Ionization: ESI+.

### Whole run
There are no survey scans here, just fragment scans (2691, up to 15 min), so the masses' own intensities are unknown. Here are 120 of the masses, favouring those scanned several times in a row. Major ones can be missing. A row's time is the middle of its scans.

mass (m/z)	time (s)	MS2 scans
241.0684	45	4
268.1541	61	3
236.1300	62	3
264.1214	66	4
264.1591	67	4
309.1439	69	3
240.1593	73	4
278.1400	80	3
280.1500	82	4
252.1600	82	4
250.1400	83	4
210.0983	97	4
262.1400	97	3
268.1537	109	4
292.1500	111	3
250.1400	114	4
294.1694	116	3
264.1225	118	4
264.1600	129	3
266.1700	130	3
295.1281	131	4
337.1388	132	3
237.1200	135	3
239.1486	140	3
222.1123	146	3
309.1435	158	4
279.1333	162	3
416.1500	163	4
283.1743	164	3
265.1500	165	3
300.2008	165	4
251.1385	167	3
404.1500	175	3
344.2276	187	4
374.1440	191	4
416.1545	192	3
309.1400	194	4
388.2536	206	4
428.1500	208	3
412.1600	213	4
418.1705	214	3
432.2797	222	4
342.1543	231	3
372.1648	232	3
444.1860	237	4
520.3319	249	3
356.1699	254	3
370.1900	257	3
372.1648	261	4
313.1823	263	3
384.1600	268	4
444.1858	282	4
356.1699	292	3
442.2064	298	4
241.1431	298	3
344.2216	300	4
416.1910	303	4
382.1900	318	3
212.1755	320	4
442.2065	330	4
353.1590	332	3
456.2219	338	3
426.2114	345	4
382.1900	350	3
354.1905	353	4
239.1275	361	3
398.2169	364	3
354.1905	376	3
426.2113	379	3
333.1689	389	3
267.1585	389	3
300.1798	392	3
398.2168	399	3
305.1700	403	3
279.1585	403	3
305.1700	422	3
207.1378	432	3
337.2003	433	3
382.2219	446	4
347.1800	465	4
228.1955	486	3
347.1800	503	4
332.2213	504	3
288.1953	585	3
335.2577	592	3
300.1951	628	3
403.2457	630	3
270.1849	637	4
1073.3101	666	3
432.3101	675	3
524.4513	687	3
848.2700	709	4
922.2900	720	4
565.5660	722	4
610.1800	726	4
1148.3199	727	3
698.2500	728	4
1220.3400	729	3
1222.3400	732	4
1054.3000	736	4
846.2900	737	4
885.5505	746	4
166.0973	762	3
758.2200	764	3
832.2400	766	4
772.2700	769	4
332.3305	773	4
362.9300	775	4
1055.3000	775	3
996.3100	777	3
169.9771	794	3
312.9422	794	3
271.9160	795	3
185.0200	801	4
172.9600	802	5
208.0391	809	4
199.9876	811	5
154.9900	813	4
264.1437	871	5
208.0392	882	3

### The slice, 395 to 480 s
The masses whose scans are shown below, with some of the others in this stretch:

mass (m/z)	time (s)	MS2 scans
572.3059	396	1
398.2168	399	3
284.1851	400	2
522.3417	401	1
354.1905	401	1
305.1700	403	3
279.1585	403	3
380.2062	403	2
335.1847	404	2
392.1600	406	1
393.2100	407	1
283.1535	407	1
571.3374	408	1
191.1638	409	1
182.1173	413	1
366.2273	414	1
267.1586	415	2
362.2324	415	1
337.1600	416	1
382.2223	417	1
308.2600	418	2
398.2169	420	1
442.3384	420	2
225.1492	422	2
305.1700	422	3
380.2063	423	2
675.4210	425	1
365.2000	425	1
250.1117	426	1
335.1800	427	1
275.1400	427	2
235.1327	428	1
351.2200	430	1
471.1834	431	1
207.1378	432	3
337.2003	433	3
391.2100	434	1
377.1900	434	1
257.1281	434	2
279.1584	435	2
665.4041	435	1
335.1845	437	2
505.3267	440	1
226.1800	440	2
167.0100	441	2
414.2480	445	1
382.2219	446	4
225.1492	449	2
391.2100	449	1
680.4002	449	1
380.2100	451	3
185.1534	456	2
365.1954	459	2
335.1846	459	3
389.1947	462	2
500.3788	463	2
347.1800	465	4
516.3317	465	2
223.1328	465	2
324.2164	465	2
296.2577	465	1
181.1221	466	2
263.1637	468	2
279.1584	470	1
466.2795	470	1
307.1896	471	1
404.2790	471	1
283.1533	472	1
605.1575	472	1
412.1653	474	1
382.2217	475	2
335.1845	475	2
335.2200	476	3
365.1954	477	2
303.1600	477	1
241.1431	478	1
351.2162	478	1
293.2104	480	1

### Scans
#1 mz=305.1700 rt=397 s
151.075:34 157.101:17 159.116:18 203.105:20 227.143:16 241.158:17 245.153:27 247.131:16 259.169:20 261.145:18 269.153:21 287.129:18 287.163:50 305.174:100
Probably not a sample metabolite as such: calcium adduct ion, CaC13H31NO2S+.

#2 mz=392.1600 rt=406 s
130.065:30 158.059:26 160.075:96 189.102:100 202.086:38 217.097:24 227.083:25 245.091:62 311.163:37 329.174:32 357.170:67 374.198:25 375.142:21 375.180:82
Ion C22H22N3O4+, likely [M+H]+ of C22H21N3O4; structure open.
Structure candidates for C22H21N3O4 [M+H]+, most likely first: N#CCCOc1ccc(C2OC(c3c[nH]c4ccccc34)C(=O)NC2CO)cc1 22%; something else 78%
Fragment ions: 245.091 = C13H13N2O3+; 217.097 = C12H13N2O2+; 202.086 = C12H12NO2+; 189.102 = C11H13N2O+; 160.075 = C10H10NO+; 158.059 = C10H8NO+; 130.065 = C9H8N+

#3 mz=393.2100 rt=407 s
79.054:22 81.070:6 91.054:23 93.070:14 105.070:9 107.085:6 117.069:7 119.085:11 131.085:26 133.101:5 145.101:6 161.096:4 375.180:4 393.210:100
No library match. Tentative formulas, best first: C18H33O9+ 0.39. By mass alone: 131.085 C10H11+, 119.085 C9H11+, 117.069 C9H9+, 107.085 C8H11+, 105.070 C8H9+, 93.070 C7H9+, 91.054 C7H7+, 81.070 C6H9+, 79.054 C6H7+. Often a marker: 91.054 (benzyl or tropylium); isomers are possible.

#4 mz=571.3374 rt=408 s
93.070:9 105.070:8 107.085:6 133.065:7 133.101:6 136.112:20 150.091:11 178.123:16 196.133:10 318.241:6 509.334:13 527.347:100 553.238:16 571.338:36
Ion C32H47N2O7+, likely [M+H]+ of C32H46N2O7; structure open.
Fragment ions: 571.338 = C32H47N2O7+ precursor; 527.347 = C31H47N2O5+ (CO2 lost); 318.241 = C20H32NO2+; 196.133 = C11H18NO2+; 178.123 = C11H16NO+; 150.091 = C9H12NO+; 136.112 = C9H14N+; 133.065 = C9H9O+; 107.085 = C8H11+; 105.070 = C8H9+; 93.070 = C7H9+

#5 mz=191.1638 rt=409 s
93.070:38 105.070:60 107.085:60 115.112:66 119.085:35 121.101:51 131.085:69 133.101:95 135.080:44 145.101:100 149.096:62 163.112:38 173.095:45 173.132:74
Ion formula probably C10H23O3+. This scan alone may not settle the call.

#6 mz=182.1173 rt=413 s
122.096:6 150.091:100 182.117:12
Ion C10H16NO2+, likely [M+H]+ of C10H15NO2; structure open.
Fragment ions: 182.117 = C10H16NO2+ precursor; 150.091 = C9H12NO+ (CH4O lost); 122.096 = C8H12N+ (C2H4O2 lost)

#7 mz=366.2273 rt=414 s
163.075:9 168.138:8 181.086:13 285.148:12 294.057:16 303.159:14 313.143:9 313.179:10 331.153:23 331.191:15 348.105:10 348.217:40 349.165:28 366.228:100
Ion formula probably C20H32NO5+.
Fragment ions: 366.228 = C20H32NO5+ precursor; 348.217 = C20H30NO4+ (H2O lost); 331.191 = C20H27O4+ (H2O + NH3 lost); 313.179 = C20H25O3+ (2 H2O + NH3 lost); 303.159 = C18H23O4+; 285.148 = C18H21O3+; 181.086 = C10H13O3+; 168.138 = C10H18NO+; 163.075 = C10H11O2+

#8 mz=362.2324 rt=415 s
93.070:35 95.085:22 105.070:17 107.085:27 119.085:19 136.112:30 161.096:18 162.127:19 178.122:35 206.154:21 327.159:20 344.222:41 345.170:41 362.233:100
Ion C21H32NO4+, likely [M+H]+ of C21H31NO4; structure open.
Fragment ions: 362.233 = C21H32NO4+ precursor; 344.222 = C21H30NO3+ (H2O lost); 206.154 = C13H20NO+; 178.122 = C11H16NO+; 162.127 = C11H16N+; 161.096 = C11H13O+; 136.112 = C9H14N+; 119.085 = C9H11+; 107.085 = C8H11+; 105.070 = C8H9+; 95.085 = C7H11+; 93.070 = C7H9+

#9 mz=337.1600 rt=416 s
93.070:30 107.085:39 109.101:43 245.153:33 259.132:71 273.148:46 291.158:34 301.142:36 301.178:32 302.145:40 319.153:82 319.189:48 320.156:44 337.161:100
Probably not a sample metabolite as such: calcium adduct ion, CaC13H31NO4S+.

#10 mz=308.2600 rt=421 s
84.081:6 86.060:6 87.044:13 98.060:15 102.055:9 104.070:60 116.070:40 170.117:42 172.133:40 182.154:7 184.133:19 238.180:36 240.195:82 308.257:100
Ion formula probably C19H34NO2+.
Fragment ions: 308.257 = C19H34NO2+ precursor; 240.195 = C14H26NO2+ (C5H8 lost); 238.180 = C14H24NO2+ (C5H10 lost); 184.133 = C10H18NO2+; 182.154 = C11H20NO+; 172.133 = C9H18NO2+; 170.117 = C9H16NO2+; 116.070 = C5H10NO2+; 104.070 = C4H10NO2+; 102.055 = C4H8NO2+; 98.060 = C5H8NO+; 87.044 = C4H7O2+; 86.060 = C4H8NO+; 84.081 = C5H10N+

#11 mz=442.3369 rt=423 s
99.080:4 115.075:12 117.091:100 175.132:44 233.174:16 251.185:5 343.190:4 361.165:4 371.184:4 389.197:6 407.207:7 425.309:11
Likely PPG (7), CC(O)COC(C)COC(C)COC(C)COC(C)COC(C)COC(C)CO (C21H44O8, [M+NH4]+). Class: Organooxygen compounds.
Structure candidates for C21H44O8 [M+NH4]+, most likely first: PPG (7), CC(O)COC(C)COC(C)COC(C)COC(C)COC(C)COC(C)CO 73%; CC(O)COCC(C)OCC(C)OCC(C)OCC(C)OCC(C)OCC(C)O 4%; something else 23%
Fragment ions: 425.309 = C21H45O8+ (NH3 lost); 251.185 = C12H27O5+; 233.174 = C12H25O4+; 175.132 = C9H19O3+; 117.091 = C6H13O2+; 115.075 = C6H11O2+; 99.080 = C6H11O+

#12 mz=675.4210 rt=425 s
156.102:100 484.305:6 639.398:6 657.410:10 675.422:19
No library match. Tentative formulas, best first: C37H59N2O9+ 0.65. The first would be C37H58N2O9 as [M+H]+. If C37H59N2O9+: fragment formulas: 657.410 C37H57N2O8+, 639.398 C37H55N2O7+, 484.305 C29H42NO5+, 156.102 C8H14NO2+. Losses from the precursor: H2O to 657.410.

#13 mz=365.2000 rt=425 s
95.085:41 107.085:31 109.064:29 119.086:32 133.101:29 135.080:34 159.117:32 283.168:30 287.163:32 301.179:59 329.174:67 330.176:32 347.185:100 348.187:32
Probably not a sample metabolite as such: calcium adduct ion, CaC16H36NO3Cl+. This scan alone may not settle the call.

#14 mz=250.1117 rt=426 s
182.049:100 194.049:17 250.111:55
[M+H]+ of C11H15N5S; best candidate, uncertain: N-(3-methylbut-2-enyl)-2-methylsulfanyl-7H-purin-6-amine, CSc1nc(NCC=C(C)C)c2[nH]cnc2n1.
Structure candidates for C11H15N5S [M+H]+, most likely first: N-(3-methylbut-2-enyl)-2-methylsulfanyl-7H-purin-6-amine, CSc1nc(NCC=C(C)C)c2[nH]cnc2n1 61%; something else 39%
Fragment ions: 250.111 = C11H16N5S+ precursor; 194.049 = C7H8N5S+ (C4H8 lost); 182.049 = C6H8N5S+ (C5H8 lost)

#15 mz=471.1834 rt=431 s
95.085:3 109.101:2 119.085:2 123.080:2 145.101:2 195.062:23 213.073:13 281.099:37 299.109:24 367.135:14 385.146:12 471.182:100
Likely CC(O)CC(=O)OC(C)CC(=O)OC(C)CC(=O)OC(C)CC(=O)OC(C)CC(=O)O (C20H32O11, [M+Na]+). Class: Carboxylic acids and derivatives.
Structure candidates for C20H32O11 [M+Na]+, most likely first: CC(O)CC(=O)OC(C)CC(=O)OC(C)CC(=O)OC(C)CC(=O)OC(C)CC(=O)O 76%; something else 24%
Fragment ions: 471.182 = C20H32NaO11+ precursor; 385.146 = C16H26NaO9+ (C4H6O2 lost); 367.135 = C16H24NaO8+; 299.109 = C12H20NaO7+; 281.099 = C12H18NaO6+; 213.073 = C8H14NaO5+; 195.062 = C8H12NaO4+; 123.080 = C8H11O+; 119.085 = C9H11+; 109.101 = C8H13+; 95.085 = C7H11+

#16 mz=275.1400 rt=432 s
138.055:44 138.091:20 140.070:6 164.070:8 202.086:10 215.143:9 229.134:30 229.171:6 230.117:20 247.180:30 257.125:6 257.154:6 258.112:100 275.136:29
Ion C15H19N2O3+, likely [M+H]+ of C15H18N2O3; structure open.
Fragment ions: 275.136 = C15H19N2O3+ precursor; 258.112 = C15H16NO3+ (NH3 lost); 230.117 = C14H16NO2+ (CH3NO lost); 202.086 = C12H12NO2+ (C3H7NO lost); 164.070 = C9H10NO2+; 140.070 = C7H10NO2+; 138.091 = C8H12NO+; 138.055 = C7H8NO2+

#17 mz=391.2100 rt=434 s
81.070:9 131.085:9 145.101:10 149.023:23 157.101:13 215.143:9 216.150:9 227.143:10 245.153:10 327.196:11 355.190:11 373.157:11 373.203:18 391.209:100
Ion formula probably C22H31O6+.
Fragment ions: 391.209 = C22H31O6+ precursor; 355.190 = C22H27O4+ (2 H2O lost); 327.196 = C21H27O3+ (CH2O2 + H2O lost); 245.153 = C16H21O2+; 227.143 = C16H19O+; 216.150 = C15H20O+•; 215.143 = C15H19O+; 157.101 = C12H13+; 149.023 = C8H5O3+; 131.085 = C10H11+; 81.070 = C6H9+

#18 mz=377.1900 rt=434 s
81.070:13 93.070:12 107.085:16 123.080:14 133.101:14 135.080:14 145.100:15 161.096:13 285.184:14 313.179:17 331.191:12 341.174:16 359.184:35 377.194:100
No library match. No confident formula. By mass alone: 135.080 C9H11O+, 107.085 C8H11+, 93.070 C7H9+, 81.070 C6H9+.

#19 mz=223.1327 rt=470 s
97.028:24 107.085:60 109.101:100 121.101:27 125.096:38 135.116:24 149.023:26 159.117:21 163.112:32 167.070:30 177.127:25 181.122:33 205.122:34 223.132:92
Composition C13H19O3+; not identified further.
Fragment ions: 223.132 = C13H19O3+ precursor; 205.122 = C13H17O2+ (H2O lost); 181.122 = C11H17O2+ (C2H2O lost); 177.127 = C12H17O+ (CH2O2 lost); 167.070 = C9H11O3+ (C4H8 lost); 163.112 = C11H15O+ (C2H4O2 lost); 159.117 = C12H15+ (CH2O2 + H2O lost); 135.116 = C10H15+ (C3H4O3 lost); 125.096 = C8H13O+ (C5H6O2 lost); 109.101 = C8H13+; 107.085 = C8H11+; 97.028 = C5H5O2+

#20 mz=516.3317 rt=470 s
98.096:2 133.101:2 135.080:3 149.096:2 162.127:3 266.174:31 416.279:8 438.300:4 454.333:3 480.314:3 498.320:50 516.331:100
Composition C30H46NO6+; not identified further.
Fragment ions: 516.331 = C30H46NO6+ precursor; 498.320 = C30H44NO5+ (H2O lost); 438.300 = C28H40NO3+ (C2H6O3 lost); 416.279 = C25H38NO4+; 266.174 = C15H24NO3+; 162.127 = C11H16N+; 149.096 = C10H13O+; 135.080 = C9H11O+; 98.096 = C6H12N+

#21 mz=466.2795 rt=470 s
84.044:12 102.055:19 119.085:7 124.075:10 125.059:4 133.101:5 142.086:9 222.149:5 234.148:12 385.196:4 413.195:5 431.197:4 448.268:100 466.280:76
Composition C25H40NO7+; not identified further.
Fragment ions: 466.280 = C25H40NO7+ precursor; 448.268 = C25H38NO6+ (H2O lost); 234.148 = C14H20NO2+; 222.149 = C13H20NO2+; 142.086 = C7H12NO2+; 125.059 = C7H9O2+; 124.075 = C7H10NO+; 119.085 = C9H11+; 102.055 = C4H8NO2+; 84.044 = C4H6NO+

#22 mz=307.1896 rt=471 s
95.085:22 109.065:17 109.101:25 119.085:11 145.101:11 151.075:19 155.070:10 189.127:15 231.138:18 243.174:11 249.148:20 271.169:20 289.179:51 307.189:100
Level 3: related to the [M+H]+ ion of parthenolide, C=C1C(=O)OC2C1CCC(C)=CCCC1(C)OC21, with +C3H6O (+58.0419 Da). (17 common, 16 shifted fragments) Ion C18H27O4+, neutral C18H26O4. Treat the relationship as a lead only.
Fragment ions: 307.189 = C18H27O4+ precursor; 289.179 = C18H25O3+ (H2O lost); 271.169 = C18H23O2+ (2 H2O lost); 249.148 = C15H21O3+ (C3H6O lost); 243.174 = C17H23O+ (CH2O2 + H2O lost); 231.138 = C15H19O2+ (C3H8O2 lost); 189.127 = C13H17O+; 151.075 = C9H11O2+; 119.085 = C9H11+; 109.101 = C8H13+; 109.065 = C7H9O+; 95.085 = C7H11+

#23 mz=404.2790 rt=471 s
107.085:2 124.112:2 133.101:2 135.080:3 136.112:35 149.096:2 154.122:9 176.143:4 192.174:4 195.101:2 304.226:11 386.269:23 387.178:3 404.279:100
Ion C24H38NO4+, likely [M+H]+ of C24H37NO4; structure open.
Fragment ions: 404.279 = C24H38NO4+ precursor; 386.269 = C24H36NO3+ (H2O lost); 304.226 = C19H30NO2+; 195.101 = C11H15O3+; 192.174 = C13H22N+; 176.143 = C12H18N+; 154.122 = C9H16NO+; 149.096 = C10H13O+; 136.112 = C9H14N+; 135.080 = C9H11O+; 124.112 = C8H14N+; 107.085 = C8H11+

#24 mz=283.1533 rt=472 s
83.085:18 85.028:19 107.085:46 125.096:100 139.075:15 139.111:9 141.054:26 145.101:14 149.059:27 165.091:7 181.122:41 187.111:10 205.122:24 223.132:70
Composition C15H23O5+; not identified further.
Fragment ions: 223.132 = C13H19O3+ (C2H4O2 lost); 205.122 = C13H17O2+ (C2H6O3 lost); 187.111 = C13H15O+; 181.122 = C11H17O2+; 165.091 = C10H13O2+; 149.059 = C9H9O2+; 141.054 = C7H9O3+; 139.111 = C9H15O+; 139.075 = C8H11O2+; 125.096 = C8H13O+; 107.085 = C8H11+; 85.028 = C4H5O2+; 83.085 = C6H11+

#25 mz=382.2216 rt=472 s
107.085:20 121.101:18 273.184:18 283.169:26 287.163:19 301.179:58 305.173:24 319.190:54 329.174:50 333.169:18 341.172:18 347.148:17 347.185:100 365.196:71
Ion C20H32NO6+, likely [M+NH4]+ of C20H28O6; structure open.
Fragment ions: 365.196 = C20H29O6+ (NH3 lost); 347.185 = C20H27O5+ (H2O + NH3 lost); 333.169 = C19H25O5+; 329.174 = C20H25O4+ (2 H2O + NH3 lost); 319.190 = C19H27O4+ (CH5NO2 lost); 305.173 = C18H25O4+ (C2H7NO2 lost); 301.179 = C19H25O3+; 287.163 = C18H23O3+; 283.169 = C19H23O2+; 273.184 = C18H25O2+; 107.085 = C8H11+

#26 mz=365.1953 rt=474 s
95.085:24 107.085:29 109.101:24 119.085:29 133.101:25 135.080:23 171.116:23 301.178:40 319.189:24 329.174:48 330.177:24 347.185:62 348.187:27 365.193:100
Comes out with scan 25, and the two masses fit one molecule, C20H28O6, as [M+NH4]+ there and [M+H]+ here. That would make the ion C20H29O6+.
Fragment ions: 365.193 = C20H29O6+ precursor; 347.185 = C20H27O5+ (H2O lost); 329.174 = C20H25O4+ (2 H2O lost); 319.189 = C19H27O4+ (CH2O2 lost); 301.178 = C19H25O3+ (CH2O2 + H2O lost); 171.116 = C13H15+; 135.080 = C9H11O+; 119.085 = C9H11+; 109.101 = C8H13+; 107.085 = C8H11+; 95.085 = C7H11+

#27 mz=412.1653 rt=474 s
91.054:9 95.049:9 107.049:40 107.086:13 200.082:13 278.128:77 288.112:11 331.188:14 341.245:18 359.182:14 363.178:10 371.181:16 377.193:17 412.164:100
[M+H]+ of C25H21N3O3: Coelenteramide, O=C(Cc1ccc(O)cc1)Nc1ncc(-c2ccc(O)cc2)nc1Cc1ccccc1, or an isomer much like it.
Structure candidates for C25H21N3O3 [M+H]+, most likely first: Coelenteramide, O=C(Cc1ccc(O)cc1)Nc1ncc(-c2ccc(O)cc2)nc1Cc1ccccc1 13%; something else 87%
Fragment ions: 412.164 = C25H22N3O3+ precursor; 288.112 = C18H14N3O+; 278.128 = C17H16N3O+; 200.082 = C11H10N3O+; 107.086 = C8H11+; 107.049 = C7H7O+; 95.049 = C6H7O+; 91.054 = C7H7+

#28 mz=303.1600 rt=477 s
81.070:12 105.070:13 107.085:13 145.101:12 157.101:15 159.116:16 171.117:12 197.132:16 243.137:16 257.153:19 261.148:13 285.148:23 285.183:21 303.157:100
Composition C18H23O4+; not identified further.
Fragment ions: 303.157 = C18H23O4+ precursor; 285.148 = C18H21O3+ (H2O lost); 261.148 = C16H21O3+ (C2H2O lost); 257.153 = C17H21O2+ (CH2O2 lost); 243.137 = C16H19O2+ (C2H4O2 lost); 197.132 = C15H17+; 171.117 = C13H15+; 159.116 = C12H15+; 157.101 = C12H13+; 107.085 = C8H11+; 105.070 = C8H9+; 81.070 = C6H9+

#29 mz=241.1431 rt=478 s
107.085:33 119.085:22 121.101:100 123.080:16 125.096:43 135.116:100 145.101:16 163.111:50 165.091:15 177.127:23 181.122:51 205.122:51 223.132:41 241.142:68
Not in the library, but it fragments like 3-Butylidene-6,7-dihydroxy-4,5,6,7-tetrahydro-2-benzofuran-1(3H)-one (CCC=Cc1oc(O)c2c1CCC(O)C2O) offset by +16.0313 = +CH4. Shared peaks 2, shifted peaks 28. Formula C13H20O4, [M+H]+. The formula is firmer than the structure.
Fragment ions: 241.142 = C13H21O4+ precursor; 223.132 = C13H19O3+ (H2O lost); 205.122 = C13H17O2+ (2 H2O lost); 181.122 = C11H17O2+ (C2H4O2 lost); 177.127 = C12H17O+ (CH2O2 + H2O lost); 165.091 = C10H13O2+ (C3H8O2 lost); 163.111 = C11H15O+ (C2H6O3 lost); 135.116 = C10H15+; 125.096 = C8H13O+; 123.080 = C8H11O+; 119.085 = C9H11+; 107.085 = C8H11+

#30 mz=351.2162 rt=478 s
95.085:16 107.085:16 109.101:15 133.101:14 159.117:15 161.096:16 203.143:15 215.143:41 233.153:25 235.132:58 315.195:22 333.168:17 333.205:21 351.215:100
Composition C20H31O5+; not identified further.
Fragment ions: 351.215 = C20H31O5+ precursor; 333.205 = C20H29O4+ (H2O lost); 315.195 = C20H27O3+ (2 H2O lost); 235.132 = C14H19O3+; 233.153 = C15H21O2+; 215.143 = C15H19O+; 203.143 = C14H19O+; 161.096 = C11H13O+; 159.117 = C12H15+; 109.101 = C8H13+; 107.085 = C8H11+; 95.085 = C7H11+

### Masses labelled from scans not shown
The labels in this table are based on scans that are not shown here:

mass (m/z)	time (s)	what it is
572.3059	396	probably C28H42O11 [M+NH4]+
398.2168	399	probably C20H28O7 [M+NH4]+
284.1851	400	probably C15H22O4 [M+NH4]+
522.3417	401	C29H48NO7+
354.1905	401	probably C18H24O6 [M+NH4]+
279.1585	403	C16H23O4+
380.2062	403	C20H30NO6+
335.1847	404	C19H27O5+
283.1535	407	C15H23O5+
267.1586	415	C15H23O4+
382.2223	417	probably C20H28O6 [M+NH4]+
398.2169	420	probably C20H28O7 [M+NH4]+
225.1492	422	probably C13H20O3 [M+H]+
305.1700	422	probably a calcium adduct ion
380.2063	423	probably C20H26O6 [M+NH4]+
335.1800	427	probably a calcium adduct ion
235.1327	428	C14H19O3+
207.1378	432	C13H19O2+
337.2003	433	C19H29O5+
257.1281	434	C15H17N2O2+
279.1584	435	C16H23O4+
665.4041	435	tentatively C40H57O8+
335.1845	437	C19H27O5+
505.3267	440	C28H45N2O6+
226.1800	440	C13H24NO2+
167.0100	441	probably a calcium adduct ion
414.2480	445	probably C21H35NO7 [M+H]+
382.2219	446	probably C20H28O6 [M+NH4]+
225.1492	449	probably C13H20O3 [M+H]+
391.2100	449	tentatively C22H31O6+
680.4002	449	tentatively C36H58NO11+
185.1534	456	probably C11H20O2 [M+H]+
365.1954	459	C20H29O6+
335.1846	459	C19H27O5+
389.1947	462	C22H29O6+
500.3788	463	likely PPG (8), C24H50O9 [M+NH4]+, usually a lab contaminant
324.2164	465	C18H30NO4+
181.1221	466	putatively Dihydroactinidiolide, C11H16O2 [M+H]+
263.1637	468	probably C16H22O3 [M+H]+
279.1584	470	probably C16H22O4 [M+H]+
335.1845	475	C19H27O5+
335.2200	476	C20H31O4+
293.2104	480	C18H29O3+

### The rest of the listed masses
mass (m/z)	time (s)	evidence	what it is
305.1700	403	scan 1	probably a calcium adduct ion
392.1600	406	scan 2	probably C22H21N3O4 [M+H]+
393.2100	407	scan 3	unknown
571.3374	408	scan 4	probably C32H46N2O7 [M+H]+
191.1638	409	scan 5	tentatively C10H23O3+
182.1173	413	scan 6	probably C10H15NO2 [M+H]+
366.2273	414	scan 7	tentatively C20H32NO5+
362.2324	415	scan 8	probably C21H31NO4 [M+H]+
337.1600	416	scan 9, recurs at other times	probably a calcium adduct ion (perhaps background, or a peak's tail)
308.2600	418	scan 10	tentatively C19H34NO2+
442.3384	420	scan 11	likely PPG (7), C21H44O8 [M+NH4]+, usually a lab contaminant
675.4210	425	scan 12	unknown
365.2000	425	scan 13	probably a calcium adduct ion
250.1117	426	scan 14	tentatively N-(3-methylbut-2-enyl)-2-methylsulfanyl-7H-purin-6-amine, C11H15N5S [M+H]+
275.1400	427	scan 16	probably C15H18N2O3 [M+H]+
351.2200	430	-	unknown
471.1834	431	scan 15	likely CC(O)CC(=O)OC(C)CC(=O)OC(C)CC(=O)OC(C)CC(=O)OC(C)CC(=O)O, C20H32O11 [M+Na]+
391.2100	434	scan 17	tentatively C22H31O6+
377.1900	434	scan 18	unknown
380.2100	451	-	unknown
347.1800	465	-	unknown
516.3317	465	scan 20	C30H46NO6+
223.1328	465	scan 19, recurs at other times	C13H19O3+ (perhaps background, or a peak's tail)
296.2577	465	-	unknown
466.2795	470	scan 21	C25H40NO7+
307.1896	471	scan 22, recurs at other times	probably C18H26O4 [M+H]+ (perhaps background, or a peak's tail)
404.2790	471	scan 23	probably C24H37NO4 [M+H]+
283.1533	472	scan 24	C15H23O5+
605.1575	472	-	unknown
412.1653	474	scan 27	Coelenteramide or an isomer, C25H21N3O3 [M+H]+
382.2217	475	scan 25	probably C20H28O6 [M+NH4]+
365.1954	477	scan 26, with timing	probably [M+H]+ of the molecule that gives 382.2217 (C20H28O6)
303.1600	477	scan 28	C18H23O4+
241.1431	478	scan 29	probably C13H20O4 [M+H]+
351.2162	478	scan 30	C20H31O5+

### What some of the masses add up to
- At 475 s, 2 masses probably come from one molecule, C20H28O6: 382.2217 [M+NH4]+ and 365.1954 [M+H]+.